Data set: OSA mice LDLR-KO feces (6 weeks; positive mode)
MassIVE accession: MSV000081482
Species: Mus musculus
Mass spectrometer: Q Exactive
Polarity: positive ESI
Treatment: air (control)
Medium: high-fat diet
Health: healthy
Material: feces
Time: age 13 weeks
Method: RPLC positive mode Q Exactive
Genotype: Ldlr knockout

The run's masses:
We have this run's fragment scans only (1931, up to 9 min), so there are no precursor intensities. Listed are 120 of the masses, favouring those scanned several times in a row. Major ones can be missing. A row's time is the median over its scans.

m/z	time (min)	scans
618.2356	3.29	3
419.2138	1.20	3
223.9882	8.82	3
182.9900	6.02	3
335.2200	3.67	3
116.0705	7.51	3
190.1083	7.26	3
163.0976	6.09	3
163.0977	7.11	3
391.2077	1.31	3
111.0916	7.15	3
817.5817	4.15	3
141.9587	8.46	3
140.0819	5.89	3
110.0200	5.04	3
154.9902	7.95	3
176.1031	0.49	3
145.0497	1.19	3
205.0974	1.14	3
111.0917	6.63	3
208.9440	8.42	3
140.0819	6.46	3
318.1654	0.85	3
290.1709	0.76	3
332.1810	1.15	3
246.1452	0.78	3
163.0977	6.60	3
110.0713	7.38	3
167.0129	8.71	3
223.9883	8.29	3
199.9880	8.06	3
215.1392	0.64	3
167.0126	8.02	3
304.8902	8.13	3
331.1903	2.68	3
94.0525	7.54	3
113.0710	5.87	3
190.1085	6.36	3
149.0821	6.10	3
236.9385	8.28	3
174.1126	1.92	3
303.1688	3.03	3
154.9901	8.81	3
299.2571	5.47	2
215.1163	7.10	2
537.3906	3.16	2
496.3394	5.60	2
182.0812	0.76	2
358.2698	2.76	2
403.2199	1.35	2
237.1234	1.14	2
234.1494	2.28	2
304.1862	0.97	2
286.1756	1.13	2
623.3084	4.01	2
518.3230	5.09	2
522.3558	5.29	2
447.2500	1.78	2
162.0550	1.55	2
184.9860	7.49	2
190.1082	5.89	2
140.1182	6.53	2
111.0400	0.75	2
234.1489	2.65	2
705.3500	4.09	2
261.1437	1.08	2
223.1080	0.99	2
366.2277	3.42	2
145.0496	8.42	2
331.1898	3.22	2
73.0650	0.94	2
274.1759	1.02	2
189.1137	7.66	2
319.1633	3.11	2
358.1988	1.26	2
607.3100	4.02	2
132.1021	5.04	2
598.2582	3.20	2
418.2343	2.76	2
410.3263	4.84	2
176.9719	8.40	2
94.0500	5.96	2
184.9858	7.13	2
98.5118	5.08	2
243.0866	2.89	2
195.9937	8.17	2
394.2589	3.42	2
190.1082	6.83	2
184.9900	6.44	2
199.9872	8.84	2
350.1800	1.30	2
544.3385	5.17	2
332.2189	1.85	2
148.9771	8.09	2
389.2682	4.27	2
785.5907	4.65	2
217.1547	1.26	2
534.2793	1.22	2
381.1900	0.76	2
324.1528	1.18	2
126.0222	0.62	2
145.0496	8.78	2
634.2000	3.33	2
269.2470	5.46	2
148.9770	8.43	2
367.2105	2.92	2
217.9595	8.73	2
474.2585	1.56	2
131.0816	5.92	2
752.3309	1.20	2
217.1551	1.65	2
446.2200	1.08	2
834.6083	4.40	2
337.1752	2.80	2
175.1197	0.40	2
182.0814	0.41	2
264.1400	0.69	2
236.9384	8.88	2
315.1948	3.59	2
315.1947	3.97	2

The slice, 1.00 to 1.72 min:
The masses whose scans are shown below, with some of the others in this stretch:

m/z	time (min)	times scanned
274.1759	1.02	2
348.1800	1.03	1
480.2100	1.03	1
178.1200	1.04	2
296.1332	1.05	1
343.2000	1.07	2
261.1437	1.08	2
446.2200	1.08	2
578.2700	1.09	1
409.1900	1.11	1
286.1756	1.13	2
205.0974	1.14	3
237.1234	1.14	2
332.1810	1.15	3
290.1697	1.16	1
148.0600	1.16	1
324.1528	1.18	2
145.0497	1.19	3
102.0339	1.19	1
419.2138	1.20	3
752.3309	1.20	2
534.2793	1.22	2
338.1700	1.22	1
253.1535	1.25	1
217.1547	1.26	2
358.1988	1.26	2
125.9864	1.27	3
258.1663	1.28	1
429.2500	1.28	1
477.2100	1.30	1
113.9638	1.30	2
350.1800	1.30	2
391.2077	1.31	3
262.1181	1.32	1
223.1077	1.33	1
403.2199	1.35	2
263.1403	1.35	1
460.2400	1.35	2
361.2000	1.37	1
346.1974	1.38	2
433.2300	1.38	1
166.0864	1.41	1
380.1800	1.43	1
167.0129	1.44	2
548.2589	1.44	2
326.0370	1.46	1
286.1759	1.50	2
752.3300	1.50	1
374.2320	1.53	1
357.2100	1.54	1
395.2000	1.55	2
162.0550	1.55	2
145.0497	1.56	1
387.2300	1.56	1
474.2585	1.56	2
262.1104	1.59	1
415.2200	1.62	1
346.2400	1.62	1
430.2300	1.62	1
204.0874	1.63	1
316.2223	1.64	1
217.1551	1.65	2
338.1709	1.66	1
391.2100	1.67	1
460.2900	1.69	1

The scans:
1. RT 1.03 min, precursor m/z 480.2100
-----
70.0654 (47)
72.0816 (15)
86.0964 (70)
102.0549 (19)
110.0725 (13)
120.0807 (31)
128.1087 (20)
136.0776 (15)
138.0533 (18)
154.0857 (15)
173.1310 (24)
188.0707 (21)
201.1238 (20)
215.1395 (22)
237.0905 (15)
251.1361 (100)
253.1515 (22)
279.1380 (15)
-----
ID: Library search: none. No formula scored well. By mass alone: 120.0807 C8H10N+, 102.0549 C4H8NO2+, 86.0964 C5H12N+, 72.0816 C4H10N+, 70.0654 C4H8N+.

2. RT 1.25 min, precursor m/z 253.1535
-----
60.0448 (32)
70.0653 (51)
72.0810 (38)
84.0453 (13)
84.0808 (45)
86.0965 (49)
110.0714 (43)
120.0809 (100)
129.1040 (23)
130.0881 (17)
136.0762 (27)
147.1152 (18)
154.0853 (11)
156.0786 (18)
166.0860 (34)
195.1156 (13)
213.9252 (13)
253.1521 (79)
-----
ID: Tentative composition C11H22N2NaO3+. A better scan would help confirm this.
Assigned peaks: 60.0448: C2H6NO+; 70.0653: C4H8N+; 72.0810: C4H10N+; 84.0453: C4H6NO+; 84.0808: C5H10N+; 86.0965: C5H12N+; 120.0809: C8H10N+; 136.0762: C8H10NO+; 154.0853: C8H12NO2+; 166.0860: C9H12NO2+; 253.1521: C11H22N2NaO3+ precursor

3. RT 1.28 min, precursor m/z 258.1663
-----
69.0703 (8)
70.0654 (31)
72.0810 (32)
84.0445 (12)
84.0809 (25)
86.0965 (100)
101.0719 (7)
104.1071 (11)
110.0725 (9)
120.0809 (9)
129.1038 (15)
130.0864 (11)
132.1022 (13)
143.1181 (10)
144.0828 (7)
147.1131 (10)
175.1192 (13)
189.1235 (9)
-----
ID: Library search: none. No formula scored well. By mass alone: 104.1071 C5H14NO+, 101.0719 C4H9N2O+, 86.0965 C5H12N+, 72.0810 C4H10N+.

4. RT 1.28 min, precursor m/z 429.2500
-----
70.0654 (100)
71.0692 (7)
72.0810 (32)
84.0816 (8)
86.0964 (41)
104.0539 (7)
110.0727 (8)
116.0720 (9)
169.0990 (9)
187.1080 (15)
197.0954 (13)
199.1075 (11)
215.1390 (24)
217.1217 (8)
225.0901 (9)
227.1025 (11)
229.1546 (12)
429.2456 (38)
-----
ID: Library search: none. Formula candidates: C23H33N4O4+, score 0.47; C20H37N4O4S+, score 0.10. By mass alone: 86.0964 C5H12N+, 84.0816 C5H10N+, 72.0810 C4H10N+, 70.0654 C4H8N+.

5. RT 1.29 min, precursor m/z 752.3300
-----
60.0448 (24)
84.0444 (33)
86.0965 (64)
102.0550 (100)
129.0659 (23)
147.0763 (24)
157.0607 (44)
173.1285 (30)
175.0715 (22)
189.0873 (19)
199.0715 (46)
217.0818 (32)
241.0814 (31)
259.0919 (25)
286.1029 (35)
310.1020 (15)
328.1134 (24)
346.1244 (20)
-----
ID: Tentative composition C29H50N7O16+.
Assigned peaks: 60.0448: C2H6NO+; 84.0444: C4H6NO+; 86.0965: C5H12N+; 102.0550: C4H8NO2+; 129.0659: C5H9N2O2+; 147.0763: C5H11N2O3+; 157.0607: C6H9N2O3+; 173.1285: C8H17N2O2+

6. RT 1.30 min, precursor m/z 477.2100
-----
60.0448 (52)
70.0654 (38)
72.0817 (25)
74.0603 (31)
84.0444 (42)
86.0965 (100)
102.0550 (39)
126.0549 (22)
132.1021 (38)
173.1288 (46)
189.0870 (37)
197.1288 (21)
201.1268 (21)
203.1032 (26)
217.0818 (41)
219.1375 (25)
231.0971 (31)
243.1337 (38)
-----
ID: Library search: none. No formula scored well. By mass alone: 102.0550 C4H8NO2+, 86.0965 C5H12N+, 84.0444 C4H6NO+, 74.0603 C3H8NO+, 72.0817 C4H10N+, 70.0654 C4H8N+, 60.0448 C2H6NO+.

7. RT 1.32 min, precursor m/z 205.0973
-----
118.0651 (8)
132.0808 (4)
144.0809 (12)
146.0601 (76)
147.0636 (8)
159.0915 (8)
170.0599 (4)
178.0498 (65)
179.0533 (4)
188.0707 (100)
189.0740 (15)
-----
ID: Likely Tryptophan, NC(Cc1c[nH]c2ccccc12)C(=O)O (C11H12N2O2, [M+H]+).
Assigned peaks: 118.0651: C8H8N+ (piece *c1c[nH]c2ccccc12); 132.0808: C9H10N+ (piece *Cc1c[nH]c2ccccc12); 144.0809: C10H10N+; 146.0601: C9H8NO+; 159.0915: C10H11N2+ tryptophan immonium; 170.0599: C11H8NO+; 188.0707: C11H10NO2+
Chance of each structure for C11H12N2O2 [M+H]+: Tryptophan, NC(Cc1c[nH]c2ccccc12)C(=O)O: 88%; other: 12%

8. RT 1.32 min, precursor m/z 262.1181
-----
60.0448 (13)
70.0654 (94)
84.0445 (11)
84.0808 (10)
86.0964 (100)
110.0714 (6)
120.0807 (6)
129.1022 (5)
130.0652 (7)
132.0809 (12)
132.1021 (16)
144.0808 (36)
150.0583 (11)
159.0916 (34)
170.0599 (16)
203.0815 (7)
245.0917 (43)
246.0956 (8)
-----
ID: [M+H]+ of C13H15N3O3; probably Trp-gly, NC(Cc1c[nH]c2ccccc12)C(=O)NCC(=O)O or a near isomer.
Assigned peaks: 60.0448: C2H6NO+; 70.0654: C4H8N+; 84.0445: C4H6NO+; 84.0808: C5H10N+; 86.0964: C5H12N+; 110.0714: C5H8N3+; 120.0807: C8H10N+; 130.0652: C9H8N+; 132.0809: C9H10N+; 144.0808: C10H10N+; 159.0916: C10H11N2+; 170.0599: C11H8NO+; 203.0815: C11H11N2O2+; 245.0917: C13H13N2O3+

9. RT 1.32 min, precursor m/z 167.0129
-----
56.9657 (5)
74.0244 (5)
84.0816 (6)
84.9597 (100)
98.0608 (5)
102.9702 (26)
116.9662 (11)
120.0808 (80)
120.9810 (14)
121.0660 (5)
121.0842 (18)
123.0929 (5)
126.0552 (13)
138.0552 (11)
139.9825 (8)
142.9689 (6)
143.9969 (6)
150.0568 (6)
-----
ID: Reads as inorganic or metal-containing ion. A better scan would help confirm this.

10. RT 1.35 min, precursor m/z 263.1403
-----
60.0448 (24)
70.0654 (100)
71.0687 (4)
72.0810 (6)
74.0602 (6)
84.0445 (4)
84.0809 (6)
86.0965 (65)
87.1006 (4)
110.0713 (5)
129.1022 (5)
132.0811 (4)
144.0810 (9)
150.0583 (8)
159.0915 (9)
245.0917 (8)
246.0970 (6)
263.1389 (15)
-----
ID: Tentative composition C14H19N2O3+.
Assigned peaks: 60.0448: C2H6NO+; 70.0654: C4H8N+; 72.0810: C4H10N+; 74.0602: C3H8NO+; 84.0445: C4H6NO+; 84.0809: C5H10N+; 86.0965: C5H12N+; 129.1022: C6H13N2O+; 132.0811: C9H10N+; 144.0810: C10H10N+; 159.0915: C10H11N2+; 263.1389: C14H19N2O3+ precursor

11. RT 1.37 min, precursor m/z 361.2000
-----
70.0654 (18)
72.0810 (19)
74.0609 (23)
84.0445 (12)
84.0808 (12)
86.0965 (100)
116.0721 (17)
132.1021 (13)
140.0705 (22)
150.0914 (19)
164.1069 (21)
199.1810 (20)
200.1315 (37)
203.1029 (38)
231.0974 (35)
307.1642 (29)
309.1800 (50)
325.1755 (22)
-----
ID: Ion C16H29N2O7+, likely [M+H]+ of C16H28N2O7; structure open.
Assigned peaks: 70.0654: C4H8N+; 72.0810: C4H10N+; 74.0609: C3H8NO+; 84.0445: C4H6NO+; 84.0808: C5H10N+; 86.0965: C5H12N+; 132.1021: C6H14NO2+; 140.0705: C7H10NO2+; 150.0914: C9H12NO+; 164.1069: C10H14NO+; 199.1810: C11H23N2O+; 203.1029: C8H15N2O4+; 231.0974: C9H15N2O5+; 307.1642: C16H23N2O4+; 325.1755: C16H25N2O5+

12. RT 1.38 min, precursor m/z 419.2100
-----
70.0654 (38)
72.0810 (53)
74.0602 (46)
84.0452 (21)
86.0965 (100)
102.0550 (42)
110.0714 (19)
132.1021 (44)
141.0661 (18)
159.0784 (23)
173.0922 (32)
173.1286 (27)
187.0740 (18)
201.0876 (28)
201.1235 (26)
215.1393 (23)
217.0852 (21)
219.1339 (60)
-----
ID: Ion C17H31N4O8+, likely [M+H]+ of C17H30N4O8; structure open.
Assigned peaks: 70.0654: C4H8N+; 72.0810: C4H10N+; 74.0602: C3H8NO+; 84.0452: C4H6NO+; 86.0965: C5H12N+; 102.0550: C4H8NO2+; 110.0714: C5H8N3+; 132.1021: C6H14NO2+; 141.0661: C6H9N2O2+; 173.0922: C7H13N2O3+; 173.1286: C8H17N2O2+; 201.0876: C8H13N2O4+; 201.1235: C9H17N2O3+; 215.1393: C10H19N2O3+; 217.0852: C13H13O3+; 219.1339: C9H19N2O4+

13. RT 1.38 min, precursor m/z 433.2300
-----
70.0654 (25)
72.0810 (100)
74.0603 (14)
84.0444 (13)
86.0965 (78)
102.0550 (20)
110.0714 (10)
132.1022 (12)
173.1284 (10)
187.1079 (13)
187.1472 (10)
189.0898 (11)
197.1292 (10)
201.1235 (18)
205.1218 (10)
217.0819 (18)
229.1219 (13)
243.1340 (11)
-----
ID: Ion C18H33N4O8+, likely [M+H]+ of C18H32N4O8; structure open. A better scan would help confirm this.
Assigned peaks: 70.0654: C4H8N+; 72.0810: C4H10N+; 74.0603: C3H8NO+; 84.0444: C4H6NO+; 86.0965: C5H12N+; 102.0550: C4H8NO2+; 110.0714: C5H8N3+; 132.1022: C6H14NO2+; 173.1284: C8H17N2O2+; 187.1079: C8H15N2O3+; 187.1472: C14H19+; 197.1292: C10H17N2O2+; 201.1235: C9H17N2O3+; 205.1218: C13H17O2+; 217.0819: C8H13N2O5+; 229.1219: C15H17O2+; 243.1340: C11H19N2O4+

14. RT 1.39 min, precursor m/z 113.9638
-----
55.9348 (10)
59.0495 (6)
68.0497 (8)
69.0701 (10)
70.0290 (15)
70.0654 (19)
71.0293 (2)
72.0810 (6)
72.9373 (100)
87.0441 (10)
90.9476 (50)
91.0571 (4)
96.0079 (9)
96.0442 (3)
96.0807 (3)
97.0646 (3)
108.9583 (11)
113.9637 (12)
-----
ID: Likely iron adduct ion: FeC2H4NO+.

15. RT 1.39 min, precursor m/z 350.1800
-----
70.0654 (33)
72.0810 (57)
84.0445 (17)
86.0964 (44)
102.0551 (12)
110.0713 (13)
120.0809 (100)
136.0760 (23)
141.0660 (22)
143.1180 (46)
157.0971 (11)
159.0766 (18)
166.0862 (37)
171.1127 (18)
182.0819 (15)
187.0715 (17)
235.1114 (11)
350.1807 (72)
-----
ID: Tentative composition C15H28NO8+. A better scan would help confirm this.
Assigned peaks: 70.0654: C4H8N+; 72.0810: C4H10N+; 84.0445: C4H6NO+; 86.0964: C5H12N+; 102.0551: C4H8NO2+; 120.0809: C8H10N+; 136.0760: C8H10NO+; 166.0862: C9H12NO2+; 182.0819: C9H12NO3+; 350.1807: C15H28NO8+ precursor

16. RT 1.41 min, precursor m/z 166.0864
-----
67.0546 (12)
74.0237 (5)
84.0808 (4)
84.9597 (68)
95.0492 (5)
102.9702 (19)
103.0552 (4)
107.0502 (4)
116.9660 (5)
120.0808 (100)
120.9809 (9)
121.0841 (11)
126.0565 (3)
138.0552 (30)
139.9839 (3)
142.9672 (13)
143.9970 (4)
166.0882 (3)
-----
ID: Tentatively Phenylalanine, NC(Cc1ccccc1)C(=O)O or a related isomer (C9H11NO2, [M+H]+).
Assigned peaks: 67.0546: C5H7+; 74.0237: C2H4NO2+; 84.0808: C5H10N+; 95.0492: C6H7O+; 120.0808: C8H10N+; 138.0552: C7H8NO2+; 166.0882: C9H12NO2+ precursor
Chance of each structure for C9H11NO2 [M+H]+: Phenylalanine, NC(Cc1ccccc1)C(=O)O: 36%; 2-amino-2-cyclohepta-2,4,6-trien-1-ylacetic acid, NC(C(=O)O)C1C=CC=CC=C1: 4%; other: 60%

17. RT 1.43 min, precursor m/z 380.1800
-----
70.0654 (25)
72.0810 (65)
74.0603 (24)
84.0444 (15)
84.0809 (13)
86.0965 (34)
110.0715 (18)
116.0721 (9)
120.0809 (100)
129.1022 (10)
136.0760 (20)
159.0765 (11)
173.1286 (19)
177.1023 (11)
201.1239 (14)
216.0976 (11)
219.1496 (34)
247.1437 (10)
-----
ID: [M+H]+ of C18H25N3O6; probably Val-Phe-Asp, CC(C)C(N)C(=O)NC(Cc1ccccc1)C(=O)NC(CC(=O)O)C(=O)O or a near isomer. Class: Polypeptides.
Assigned peaks: 70.0654: C4H8N+; 72.0810: C4H10N+; 74.0603: C3H8NO+; 84.0444: C4H6NO+; 84.0809: C5H10N+; 86.0965: C5H12N+; 110.0715: C5H8N3+; 120.0809: C8H10N+; 129.1022: C6H13N2O+; 136.0760: C8H10NO+; 159.0765: C6H11N2O3+; 173.1286: C8H17N2O2+; 177.1023: C10H13N2O+; 201.1239: C9H17N2O3+; 216.0976: C8H14N3O4+; 219.1496: C13H19N2O+; 247.1437: C14H19N2O2+

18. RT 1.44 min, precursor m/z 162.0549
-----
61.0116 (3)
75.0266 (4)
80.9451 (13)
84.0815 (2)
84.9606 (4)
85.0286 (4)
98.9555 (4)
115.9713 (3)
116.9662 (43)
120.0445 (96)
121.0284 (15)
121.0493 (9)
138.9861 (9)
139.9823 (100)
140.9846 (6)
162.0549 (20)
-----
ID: Composition C9H8NO2+; not identified further. Some main peaks are unassigned, so the spectrum may be mixed.

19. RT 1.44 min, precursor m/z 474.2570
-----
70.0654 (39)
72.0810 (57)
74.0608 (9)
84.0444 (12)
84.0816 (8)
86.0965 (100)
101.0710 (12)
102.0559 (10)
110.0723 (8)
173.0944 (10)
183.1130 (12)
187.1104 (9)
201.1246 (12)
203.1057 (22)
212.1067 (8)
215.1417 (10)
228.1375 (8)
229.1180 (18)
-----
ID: Tentative composition C20H36N5O8+. A better scan would help confirm this.
Assigned peaks: 70.0654: C4H8N+; 72.0810: C4H10N+; 74.0608: C3H8NO+; 84.0444: C4H6NO+; 84.0816: C5H10N+; 86.0965: C5H12N+; 101.0710: C4H9N2O+; 102.0559: C4H8NO2+; 183.1130: C9H15N2O2+; 201.1246: C9H17N2O3+; 203.1057: C13H15O2+; 212.1067: C14H14NO+; 228.1375: C15H18NO+; 229.1180: C10H17N2O4+

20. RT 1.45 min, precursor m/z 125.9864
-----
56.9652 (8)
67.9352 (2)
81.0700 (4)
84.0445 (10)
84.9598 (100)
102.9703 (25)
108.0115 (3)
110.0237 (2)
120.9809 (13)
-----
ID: Likely calcium adduct ion: CaC3H4NO2+.

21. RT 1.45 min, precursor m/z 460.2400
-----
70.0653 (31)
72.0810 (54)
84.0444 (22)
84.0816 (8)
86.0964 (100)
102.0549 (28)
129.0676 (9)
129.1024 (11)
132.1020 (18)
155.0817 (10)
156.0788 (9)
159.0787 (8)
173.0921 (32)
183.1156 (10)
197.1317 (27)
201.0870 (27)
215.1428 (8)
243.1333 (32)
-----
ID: Ion C19H34N5O8+, likely [M+H]+ of C19H33N5O8; structure open.
Assigned peaks: 70.0653: C4H8N+; 72.0810: C4H10N+; 84.0444: C4H6NO+; 84.0816: C5H10N+; 86.0964: C5H12N+; 102.0549: C4H8NO2+; 129.1024: C6H13N2O+; 132.1020: C6H14NO2+; 155.0817: C7H11N2O2+; 173.0921: C7H13N2O3+; 183.1156: C14H15+; 197.1317: C15H17+; 201.0870: C8H13N2O4+; 215.1428: C15H19O+; 243.1333: C11H19N2O4+

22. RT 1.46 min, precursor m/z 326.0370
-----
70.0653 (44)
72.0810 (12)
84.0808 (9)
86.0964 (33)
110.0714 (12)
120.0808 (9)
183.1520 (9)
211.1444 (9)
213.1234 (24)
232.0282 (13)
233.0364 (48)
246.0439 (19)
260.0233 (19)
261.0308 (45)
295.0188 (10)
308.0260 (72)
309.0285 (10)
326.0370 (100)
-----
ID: Likely Urothion, CSc1c(C(O)CO)sc2nc3nc(N)[nH]c(=O)c3nc12 (C11H11N5O3S2, [M+H]+).
Assigned peaks: 70.0653: C4H8N+; 110.0714: C5H8N3+; 120.0808: C8H10N+; 232.0282: C9H6N5OS+; 246.0439: C10H8N5OS+; 260.0233: C10H6N5O2S+; 308.0260: C11H10N5O2S2+; 326.0370: C11H12N5O3S2+ precursor
Chance of each structure for C11H11N5O3S2 [M+H]+: Urothion, CSc1c(C(O)CO)sc2nc3nc(N)[nH]c(=O)c3nc12: 76%; other: 24%

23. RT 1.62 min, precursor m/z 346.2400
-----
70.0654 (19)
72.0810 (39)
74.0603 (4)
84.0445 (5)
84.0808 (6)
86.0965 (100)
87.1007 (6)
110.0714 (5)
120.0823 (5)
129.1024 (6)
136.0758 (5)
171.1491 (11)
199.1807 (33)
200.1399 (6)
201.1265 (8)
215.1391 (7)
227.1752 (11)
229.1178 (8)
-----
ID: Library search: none. No formula scored well. By mass alone: 86.0965 C5H12N+, 84.0808 C5H10N+, 72.0810 C4H10N+, 70.0654 C4H8N+.

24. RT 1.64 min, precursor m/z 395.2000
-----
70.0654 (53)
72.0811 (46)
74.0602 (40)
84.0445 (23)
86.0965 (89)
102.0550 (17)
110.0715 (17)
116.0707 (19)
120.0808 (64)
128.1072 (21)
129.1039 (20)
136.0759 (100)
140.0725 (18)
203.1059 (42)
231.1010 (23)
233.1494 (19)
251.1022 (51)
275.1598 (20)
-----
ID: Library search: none. Formula candidates: C20H31N2O4S+, score 0.21. Neutral losses: C6H10O5 to 233.1494. By mass alone: 120.0808 C8H10N+, 116.0707 C5H10NO2+, 102.0550 C4H8NO2+, 86.0965 C5H12N+, 84.0445 C4H6NO+, 74.0602 C3H8NO+, 72.0811 C4H10N+, 70.0654 C4H8N+.

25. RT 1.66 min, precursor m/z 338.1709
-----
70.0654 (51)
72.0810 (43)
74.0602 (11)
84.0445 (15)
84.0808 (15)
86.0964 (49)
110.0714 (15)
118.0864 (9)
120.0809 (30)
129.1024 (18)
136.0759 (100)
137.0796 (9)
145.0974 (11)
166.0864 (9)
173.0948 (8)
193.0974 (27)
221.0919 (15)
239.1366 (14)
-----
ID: Tentatively Ala-Thr-Phe, CC(N)C(=O)NC(C(=O)NC(Cc1ccccc1)C(=O)O)C(C)O or a related isomer (C16H23N3O5, [M+H]+).
Assigned peaks: 70.0654: C4H8N+; 72.0810: C4H10N+; 74.0602: C3H8NO+; 84.0445: C4H6NO+; 84.0808: C5H10N+; 86.0964: C5H12N+; 110.0714: C5H8N3+; 118.0864: C5H12NO2+; 120.0809: C8H10N+; 129.1024: C6H13N2O+; 136.0759: C8H10NO+; 145.0974: C6H13N2O2+; 166.0864: C9H12NO2+; 193.0974: C10H13N2O2+; 221.0919: C11H13N2O3+
Chance of each structure for C16H23N3O5 [M+H]+: Ala-Thr-Phe, CC(N)C(=O)NC(C(=O)NC(Cc1ccccc1)C(=O)O)C(C)O: 11%; Thr-Ala-Phe, CC(NC(=O)C(N)C(C)O)C(=O)NC(Cc1ccccc1)C(=O)O: 4%; other: 85%

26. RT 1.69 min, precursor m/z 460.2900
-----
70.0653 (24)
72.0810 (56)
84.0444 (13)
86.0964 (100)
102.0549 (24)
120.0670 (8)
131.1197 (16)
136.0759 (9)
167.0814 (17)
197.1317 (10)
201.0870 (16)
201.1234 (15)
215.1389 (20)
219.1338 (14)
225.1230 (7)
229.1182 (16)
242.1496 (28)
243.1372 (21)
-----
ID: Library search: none. No formula scored well. By mass alone: 102.0549 C4H8NO2+, 86.0964 C5H12N+, 84.0444 C4H6NO+, 72.0810 C4H10N+, 70.0653 C4H8N+.

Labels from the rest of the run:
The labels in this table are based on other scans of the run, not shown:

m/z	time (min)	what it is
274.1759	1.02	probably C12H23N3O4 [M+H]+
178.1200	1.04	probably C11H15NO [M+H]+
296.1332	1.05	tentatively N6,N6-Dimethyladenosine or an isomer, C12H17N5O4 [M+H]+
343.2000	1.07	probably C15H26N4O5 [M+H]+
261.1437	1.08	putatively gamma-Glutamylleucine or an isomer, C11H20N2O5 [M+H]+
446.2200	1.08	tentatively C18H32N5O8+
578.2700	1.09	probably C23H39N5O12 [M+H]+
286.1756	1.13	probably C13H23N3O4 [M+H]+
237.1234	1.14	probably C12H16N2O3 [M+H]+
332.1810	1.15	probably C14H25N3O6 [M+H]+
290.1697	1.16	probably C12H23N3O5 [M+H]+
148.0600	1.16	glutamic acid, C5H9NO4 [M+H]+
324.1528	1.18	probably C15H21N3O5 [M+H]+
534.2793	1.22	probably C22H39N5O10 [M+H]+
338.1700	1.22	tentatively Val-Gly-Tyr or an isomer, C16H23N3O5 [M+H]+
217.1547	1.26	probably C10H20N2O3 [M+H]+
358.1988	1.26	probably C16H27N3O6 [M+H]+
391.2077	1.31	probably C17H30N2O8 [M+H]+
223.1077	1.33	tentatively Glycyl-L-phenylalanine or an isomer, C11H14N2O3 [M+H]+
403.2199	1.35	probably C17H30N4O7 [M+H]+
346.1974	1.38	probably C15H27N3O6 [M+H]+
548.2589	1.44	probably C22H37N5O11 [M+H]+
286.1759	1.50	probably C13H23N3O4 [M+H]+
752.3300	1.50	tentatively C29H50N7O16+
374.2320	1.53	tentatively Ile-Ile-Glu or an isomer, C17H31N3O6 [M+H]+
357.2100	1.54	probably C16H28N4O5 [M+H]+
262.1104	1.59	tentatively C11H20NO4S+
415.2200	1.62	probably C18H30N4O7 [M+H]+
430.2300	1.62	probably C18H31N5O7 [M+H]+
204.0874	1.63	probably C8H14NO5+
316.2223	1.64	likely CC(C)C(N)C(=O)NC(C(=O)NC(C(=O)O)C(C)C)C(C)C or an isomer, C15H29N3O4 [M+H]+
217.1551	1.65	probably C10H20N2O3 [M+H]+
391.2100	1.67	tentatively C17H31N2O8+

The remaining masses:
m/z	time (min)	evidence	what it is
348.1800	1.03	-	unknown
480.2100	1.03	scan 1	unknown
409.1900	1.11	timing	probably [2M+H]+ of the molecule that gives 205.0974 (likely Tryptophan)
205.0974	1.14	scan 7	likely Tryptophan, C11H12N2O2 [M+H]+
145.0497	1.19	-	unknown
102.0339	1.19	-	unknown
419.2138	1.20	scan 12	probably C17H30N4O8 [M+H]+
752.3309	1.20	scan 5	tentatively C29H50N7O16+
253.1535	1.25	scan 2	tentatively C11H22N2NaO3+
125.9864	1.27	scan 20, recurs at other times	probably a calcium adduct ion (perhaps background, or a peak's tail)
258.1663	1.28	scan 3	unknown
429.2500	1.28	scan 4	unknown
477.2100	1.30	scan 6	unknown
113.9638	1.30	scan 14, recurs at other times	probably an iron adduct ion (perhaps background, or a peak's tail)
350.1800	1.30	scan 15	tentatively C15H28NO8+
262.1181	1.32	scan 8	likely Trp-gly or an isomer, C13H15N3O3 [M+H]+
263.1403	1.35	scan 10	tentatively C14H19N2O3+
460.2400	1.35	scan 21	probably C19H33N5O8 [M+H]+
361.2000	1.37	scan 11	probably C16H28N2O7 [M+H]+
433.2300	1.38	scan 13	probably C18H32N4O8 [M+H]+
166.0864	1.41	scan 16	tentatively Phenylalanine or an isomer, C9H11NO2 [M+H]+
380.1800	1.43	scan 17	likely Val-Phe-Asp or an isomer, C18H25N3O6 [M+H]+
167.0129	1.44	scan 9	probably an inorganic or metal-containing ion
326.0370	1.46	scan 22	likely Urothion, C11H11N5O3S2 [M+H]+
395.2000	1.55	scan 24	unknown
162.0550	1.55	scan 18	probably C9H8NO2+ (the spectrum may be mixed)
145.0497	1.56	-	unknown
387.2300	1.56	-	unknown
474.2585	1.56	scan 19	tentatively C20H36N5O8+
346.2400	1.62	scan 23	unknown
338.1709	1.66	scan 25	tentatively Ala-Thr-Phe or an isomer, C16H23N3O5 [M+H]+
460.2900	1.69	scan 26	unknown

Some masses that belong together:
- At 1.14 min, 2 masses probably come from one molecule, likely Tryptophan (C11H12N2O2): 205.0974 [M+H]+ and 409.1900 [2M+H]+.